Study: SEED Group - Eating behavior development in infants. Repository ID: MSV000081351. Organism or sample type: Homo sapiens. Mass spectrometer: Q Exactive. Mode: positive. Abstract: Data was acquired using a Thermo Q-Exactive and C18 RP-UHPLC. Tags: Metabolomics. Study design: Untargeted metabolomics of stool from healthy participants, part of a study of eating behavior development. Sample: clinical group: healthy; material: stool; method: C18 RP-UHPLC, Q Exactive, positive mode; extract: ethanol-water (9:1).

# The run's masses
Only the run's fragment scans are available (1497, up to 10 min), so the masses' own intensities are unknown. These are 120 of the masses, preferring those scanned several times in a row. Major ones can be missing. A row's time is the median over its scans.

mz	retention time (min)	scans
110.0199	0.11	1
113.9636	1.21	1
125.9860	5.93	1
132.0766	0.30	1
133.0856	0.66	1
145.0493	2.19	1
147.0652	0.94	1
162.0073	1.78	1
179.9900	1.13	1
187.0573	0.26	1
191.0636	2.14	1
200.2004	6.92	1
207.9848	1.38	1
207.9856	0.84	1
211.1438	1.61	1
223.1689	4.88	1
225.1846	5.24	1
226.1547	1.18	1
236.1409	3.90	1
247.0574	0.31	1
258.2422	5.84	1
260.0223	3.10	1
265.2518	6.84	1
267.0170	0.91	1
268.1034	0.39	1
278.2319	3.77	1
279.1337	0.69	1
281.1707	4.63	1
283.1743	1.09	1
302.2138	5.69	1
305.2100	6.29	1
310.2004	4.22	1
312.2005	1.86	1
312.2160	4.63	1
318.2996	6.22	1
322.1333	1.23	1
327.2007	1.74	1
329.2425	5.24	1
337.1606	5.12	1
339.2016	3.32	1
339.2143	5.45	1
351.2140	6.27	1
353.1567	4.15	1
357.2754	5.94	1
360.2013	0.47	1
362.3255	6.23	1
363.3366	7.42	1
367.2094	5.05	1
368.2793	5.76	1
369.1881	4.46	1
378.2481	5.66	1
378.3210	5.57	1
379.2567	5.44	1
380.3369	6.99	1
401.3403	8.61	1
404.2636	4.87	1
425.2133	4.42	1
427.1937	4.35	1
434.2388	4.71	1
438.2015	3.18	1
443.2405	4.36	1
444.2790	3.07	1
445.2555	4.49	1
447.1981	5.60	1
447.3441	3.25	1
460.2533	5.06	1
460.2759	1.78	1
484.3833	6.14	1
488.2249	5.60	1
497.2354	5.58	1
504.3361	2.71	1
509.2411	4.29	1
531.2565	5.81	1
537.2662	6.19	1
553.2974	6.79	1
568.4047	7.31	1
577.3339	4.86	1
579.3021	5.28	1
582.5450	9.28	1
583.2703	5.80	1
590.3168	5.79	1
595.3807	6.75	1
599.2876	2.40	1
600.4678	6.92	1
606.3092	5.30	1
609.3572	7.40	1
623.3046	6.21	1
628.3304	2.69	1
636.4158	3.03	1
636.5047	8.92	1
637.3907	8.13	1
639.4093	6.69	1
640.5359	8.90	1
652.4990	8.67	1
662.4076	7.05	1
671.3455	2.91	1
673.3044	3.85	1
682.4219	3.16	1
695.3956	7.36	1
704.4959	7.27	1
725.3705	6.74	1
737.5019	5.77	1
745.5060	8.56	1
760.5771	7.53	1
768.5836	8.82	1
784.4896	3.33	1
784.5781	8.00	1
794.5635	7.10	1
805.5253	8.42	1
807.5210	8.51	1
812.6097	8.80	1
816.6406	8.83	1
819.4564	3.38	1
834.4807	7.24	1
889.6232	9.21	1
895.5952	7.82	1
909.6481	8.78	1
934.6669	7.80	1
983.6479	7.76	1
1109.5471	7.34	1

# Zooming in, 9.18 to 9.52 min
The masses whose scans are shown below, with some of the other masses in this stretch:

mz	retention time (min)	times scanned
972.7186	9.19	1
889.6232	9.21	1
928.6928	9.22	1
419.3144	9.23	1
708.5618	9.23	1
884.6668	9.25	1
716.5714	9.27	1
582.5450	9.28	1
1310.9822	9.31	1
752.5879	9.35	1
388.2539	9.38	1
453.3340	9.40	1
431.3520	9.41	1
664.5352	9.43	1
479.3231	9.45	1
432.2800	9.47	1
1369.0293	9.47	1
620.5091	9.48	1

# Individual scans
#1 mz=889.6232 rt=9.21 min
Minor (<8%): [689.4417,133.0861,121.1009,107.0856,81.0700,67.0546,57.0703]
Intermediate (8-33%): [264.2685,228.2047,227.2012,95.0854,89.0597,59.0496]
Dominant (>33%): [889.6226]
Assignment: Tentatively CCCCCCCCCCCC(=O)OCCOCCOCCOCCOCCOCCOCCOCCOCCOCCOCCOC(=O)CCCCCCCCCCC or a related isomer (C46H90O14, [M+Na]+). This scan alone may not settle the call. Confidence 0.50.
Peaks:
- 889.6226: precursor
- 689.4417: C34H66NaO12+
- 227.2012: C14H27O2+
- 121.1009: C9H13+
- 107.0856: C8H11+
- 95.0854: C7H11+
- 89.0597: C4H9O2+
- 81.0700: C6H9+
- 67.0546: C5H7+
- 59.0496: C3H7O+
- 57.0703: C4H9+

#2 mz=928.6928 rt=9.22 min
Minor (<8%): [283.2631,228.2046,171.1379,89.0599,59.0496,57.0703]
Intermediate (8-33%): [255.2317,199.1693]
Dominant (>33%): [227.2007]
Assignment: Tentatively CCCCCCCCCCCC(=O)OCCOCCOCCOCCOCCOCCOCCOCCOCCOCCOCCOCCOC(=O)CCCCCCCCCCC or a related isomer (C48H94O15, [M+NH4]+). Confidence 0.54. Class: Glycerolipids.
Peaks:
- 255.2317: C16H31O2+
- 227.2007: C14H27O2+
- 199.1693: C12H23O2+

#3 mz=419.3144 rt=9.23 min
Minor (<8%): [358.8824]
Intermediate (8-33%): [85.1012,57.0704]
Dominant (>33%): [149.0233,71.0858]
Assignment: Tentative formulas, best first: C26H43O4+, score 0.88. If C26H43O4+: fragment formulas: 149.0233 C8H5O3+, 85.1012 C6H13+, 71.0858 C5H11+, 57.0704 C4H9+. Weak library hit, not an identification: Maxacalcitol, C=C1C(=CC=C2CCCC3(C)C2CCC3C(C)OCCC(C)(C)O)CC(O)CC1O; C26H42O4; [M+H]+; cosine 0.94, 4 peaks.

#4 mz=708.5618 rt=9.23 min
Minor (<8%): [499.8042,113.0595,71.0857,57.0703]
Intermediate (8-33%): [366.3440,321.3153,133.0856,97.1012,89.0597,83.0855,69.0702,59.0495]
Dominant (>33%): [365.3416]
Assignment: Ion formula probably C38H78NO10+. This scan alone may not settle the call. Confidence 0.72.
Structure candidates for C38H74O10 [M+NH4]+, most likely first:
- CCCCCCCCCCCC(=O)OCCOCCOCCOCCOCCOCCOCCOC(=O)CCCCCCCCCCC (0.42)
- not listed (0.58)
Peaks:
- 365.3416: C24H45O2+
- 321.3153: C22H41O+
- 113.0595: C6H9O2+
- 97.1012: C7H13+
- 83.0855: C6H11+
- 71.0857: C5H11+
- 69.0702: C5H9+
- 59.0495: C3H7O+
- 57.0703: C4H9+

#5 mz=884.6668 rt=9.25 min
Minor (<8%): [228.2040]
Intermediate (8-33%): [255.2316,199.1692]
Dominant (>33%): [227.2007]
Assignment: Elutes with scan 1, and the two masses fit one molecule, C46H90O14, as [M+Na]+ there and [M+NH4]+ here. That would make the ion C46H94NO14+.
Peaks:
- 255.2316: C16H31O2+
- 227.2007: C14H27O2+
- 199.1692: C12H23O2+

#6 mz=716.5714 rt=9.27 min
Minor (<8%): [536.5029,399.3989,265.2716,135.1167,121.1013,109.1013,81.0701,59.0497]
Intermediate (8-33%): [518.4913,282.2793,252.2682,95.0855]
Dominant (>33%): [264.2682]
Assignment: Fragments with one fitting formula: 135.1167 C10H15+, 121.1013 C9H13+, 95.0855 C7H11+, 81.0701 C6H9+, 59.0497 C3H7O+. Formula: undetermined. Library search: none.

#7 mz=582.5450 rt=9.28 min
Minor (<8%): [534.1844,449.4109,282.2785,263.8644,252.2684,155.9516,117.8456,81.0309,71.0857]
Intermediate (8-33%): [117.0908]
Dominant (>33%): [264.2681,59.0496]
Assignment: Composition C36H72NO4+; not identified further. Confidence 0.96. Class: Fatty Acyls. This scan alone may not settle the call.
Peaks:
- 282.2785: C18H36NO+
- 264.2681: C18H34N+
- 252.2684: C17H34N+
- 117.0908: C6H13O2+
- 71.0857: C5H11+
- 59.0496: C3H7O+

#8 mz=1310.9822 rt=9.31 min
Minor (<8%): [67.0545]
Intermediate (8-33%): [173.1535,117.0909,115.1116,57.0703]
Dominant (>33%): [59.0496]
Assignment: Fragments with one fitting formula: 59.0496 C3H7O+, 57.0703 C4H9+. Formula: undetermined. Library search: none.

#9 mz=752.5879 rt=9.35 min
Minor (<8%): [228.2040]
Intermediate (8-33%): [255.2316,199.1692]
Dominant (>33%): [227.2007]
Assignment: Tentatively CCCCCCCCCCCC(=O)OCCOCCOCCOCCOCCOCCOCCOCCOC(=O)CCCCCCCCCCC or a related isomer (C40H78O11, [M+NH4]+). Confidence 0.52. Class: Glycerolipids.
Peaks:
- 255.2316: C16H31O2+
- 227.2007: C14H27O2+
- 199.1692: C12H23O2+

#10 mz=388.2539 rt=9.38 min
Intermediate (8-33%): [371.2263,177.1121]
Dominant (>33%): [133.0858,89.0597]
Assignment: Likely Octaethylene glycol, OCCOCCOCCOCCOCCOCCOCCOCCO (C16H34O9, [M+NH4]+). Confidence 0.90. Class: Organooxygen compounds.
Structure candidates for C16H34O9 [M+NH4]+, most likely first:
- Octaethylene glycol, OCCOCCOCCOCCOCCOCCOCCOCCO (0.90)
- not listed (0.10)
Peaks:
- 371.2263: C16H35O9+ loss of NH3
- 177.1121: C8H17O4+ (piece *CCOCCOCCOCCO)
- 89.0597: C4H9O2+ (piece *CCOCCO)

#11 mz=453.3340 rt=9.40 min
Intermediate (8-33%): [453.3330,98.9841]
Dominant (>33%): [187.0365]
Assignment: Ion formula probably C28H46NaO3+. Confidence 0.58.
Structure candidates for C28H46O3 [M+Na]+, most likely first:
- Cc1c(O)cc2c(c1C=O)OC(C)(CCCC(C)CCCC(C)CCCC(C)C)CC2 (0.11)
- Cc1cc(O)c(C=O)c2c1OC(C)(CCCC(C)CCCC(C)CCCC(C)C)CC2 (0.10)
- CC(=O)c1c(O)ccc2c1OC(C)(CCCC(C)CCCC(C)CCCC(C)C)CC2 (0.06)
- CC(=O)c1cc2c(cc1O)OC(C)(CCCC(C)CCCC(C)CCCC(C)C)CC2 (0.04)
- not listed (0.69)
Peaks:
- 453.3330: precursor
- 187.0365: C9H8NaO3+

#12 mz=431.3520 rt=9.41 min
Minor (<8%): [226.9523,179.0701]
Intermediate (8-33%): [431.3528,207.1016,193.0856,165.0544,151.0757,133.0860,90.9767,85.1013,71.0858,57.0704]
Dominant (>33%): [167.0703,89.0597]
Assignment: Ion formula probably C28H47O3+. Confidence 0.73.
Structure candidates for C28H46O3 [M+H]+, most likely first:
- CC(=CCC1=C(O)C(C)=C(C)C(=O)C1=O)CCCC(C)CCCC(C)CCCC(C)C (0.14)
- CC1=C(C)C2=C(CCC(C)(CCCC(C)CCCC(C)CCCC(C)C)O2)C(=O)C1=O (0.10)
- COC1=C(CC=C(C)CCCC(C)CCCC(C)CCCC(C)C)C(=O)C(C)=CC1=O (0.06)
- not listed (0.70)
Peaks:
- 431.3528: precursor
- 207.1016: C12H15O3+
- 193.0856: C11H13O3+
- 179.0701: C10H11O3+
- 167.0703: C9H11O3+
- 165.0544: C9H9O3+
- 151.0757: C9H11O2+
- 85.1013: C6H13+
- 71.0858: C5H11+
- 57.0704: C4H9+

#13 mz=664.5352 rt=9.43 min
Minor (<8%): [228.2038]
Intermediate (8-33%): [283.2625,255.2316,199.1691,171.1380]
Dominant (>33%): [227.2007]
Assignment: Tentatively CCCCCCCCCCCCCCCC(=O)OCCOCCOCCOCCOCCOCCOC(=O)CCCCCCC or a related isomer (C36H70O9, [M+NH4]+). Confidence 0.52.
Structure candidates for C36H70O9 [M+NH4]+, most likely first:
- CCCCCCCCCCCCCCCC(=O)OCCOCCOCCOCCOCCOCCOC(=O)CCCCCCC (0.29)
- CCCCCCCCCCCC(=O)OCCOCCOCCOCCOCCOCCOC(=O)CCCCCCCCCCC (0.28)
- CCCCCCCCCCCCCC(=O)OCCOCCOCCOCCOCCOCCOC(=O)CCCCCCCCC (in silico) (0.04)
- not listed (0.39)
Peaks:
- 283.2625: C18H35O2+
- 255.2316: C16H31O2+
- 227.2007: C14H27O2+
- 199.1691: C12H23O2+
- 171.1380: C10H19O2+

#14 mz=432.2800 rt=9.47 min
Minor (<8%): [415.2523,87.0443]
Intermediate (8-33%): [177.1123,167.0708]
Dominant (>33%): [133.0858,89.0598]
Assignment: Likely Nonaethylene glycol, OCCOCCOCCOCCOCCOCCOCCOCCOCCO (C18H38O10, [M+NH4]+). Confidence 0.86. Class: Organooxygen compounds.
Structure candidates for C18H38O10 [M+NH4]+, most likely first:
- Nonaethylene glycol, OCCOCCOCCOCCOCCOCCOCCOCCOCCO (0.86)
- not listed (0.14)
Peaks:
- 415.2523: C18H39O10+ loss of NH3
- 177.1123: C8H17O4+ (piece *CCOCCOCCOCCO)
- 167.0708: C9H11O3+
- 89.0598: C4H9O2+ (piece *CCOCCO)

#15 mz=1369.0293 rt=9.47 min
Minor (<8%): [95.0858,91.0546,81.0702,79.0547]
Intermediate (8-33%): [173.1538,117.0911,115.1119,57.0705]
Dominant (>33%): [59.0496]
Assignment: Fragments with one fitting formula: 173.1538 C10H21O2+, 117.0911 C6H13O2+, 115.1119 C7H15O+, 59.0496 C3H7O+, 57.0705 C4H9+. Formula: undetermined. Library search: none.

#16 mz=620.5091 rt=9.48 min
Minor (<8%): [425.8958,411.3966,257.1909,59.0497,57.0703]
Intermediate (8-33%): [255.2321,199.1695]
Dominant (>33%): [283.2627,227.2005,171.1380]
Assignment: Tentatively CCCCCCCCCCCCCCCC(=O)OCCOCCOCCOCCOCCOC(=O)CCCCCCC or a related isomer (C34H66O8, [M+NH4]+). Confidence 0.52. Class: Fatty Acyls.
Peaks:
- 283.2627: C18H35O2+
- 255.2321: C16H31O2+
- 227.2005: C14H27O2+
- 199.1695: C12H23O2+
- 171.1380: C10H19O2+
- 57.0703: C4H9+

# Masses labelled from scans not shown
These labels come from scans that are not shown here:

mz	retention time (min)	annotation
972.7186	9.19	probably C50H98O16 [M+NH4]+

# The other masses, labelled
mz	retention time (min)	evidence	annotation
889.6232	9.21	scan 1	tentatively CCCCCCCCCCCC(=O)OCCOCCOCCOCCOCCOCCOCCOCCOCCOCCOCCOC(=O)CCCCCCCCCCC or an isomer, C46H90O14 [M+Na]+, usually a lab contaminant
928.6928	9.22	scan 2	tentatively CCCCCCCCCCCC(=O)OCCOCCOCCOCCOCCOCCOCCOCCOCCOCCOCCOCCOC(=O)CCCCCCCCCCC or an isomer, C48H94O15 [M+NH4]+, usually a lab contaminant
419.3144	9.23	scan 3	unknown
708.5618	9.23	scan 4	tentatively C38H78NO10+
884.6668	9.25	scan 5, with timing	probably [M+NH4]+ of the molecule that gives 889.6232 (C46H90O14), usually a lab contaminant
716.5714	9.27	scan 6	unknown
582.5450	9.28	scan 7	probably C36H72NO4+
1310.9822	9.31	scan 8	unknown
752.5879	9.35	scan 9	tentatively CCCCCCCCCCCC(=O)OCCOCCOCCOCCOCCOCCOCCOCCOC(=O)CCCCCCCCCCC or an isomer, C40H78O11 [M+NH4]+, usually a lab contaminant
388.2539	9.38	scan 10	likely Octaethylene glycol, C16H34O9 [M+NH4]+, usually a lab contaminant
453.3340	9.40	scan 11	tentatively C28H46NaO3+
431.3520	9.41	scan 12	tentatively C28H47O3+
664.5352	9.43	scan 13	tentatively CCCCCCCCCCCCCCCC(=O)OCCOCCOCCOCCOCCOCCOC(=O)CCCCCCC or an isomer, C36H70O9 [M+NH4]+, usually a lab contaminant
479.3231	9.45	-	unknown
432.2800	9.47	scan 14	likely Nonaethylene glycol, C18H38O10 [M+NH4]+, usually a lab contaminant
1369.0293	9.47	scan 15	unknown
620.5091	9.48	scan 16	tentatively CCCCCCCCCCCCCCCC(=O)OCCOCCOCCOCCOCCOC(=O)CCCCCCC or an isomer, C34H66O8 [M+NH4]+, usually a lab contaminant

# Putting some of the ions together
- At 9.21 min, 2 masses probably come from one molecule, tentatively CCCCCCCCCCCC(=O)OCCOCCOCCOCCOCCOCCOCCOCCOCCOCCOCCOC(=O)CCCCCCCCCCC or an isomer (C46H90O14), usually a lab contaminant: 889.6232 [M+Na]+ and 884.6668 [M+NH4]+.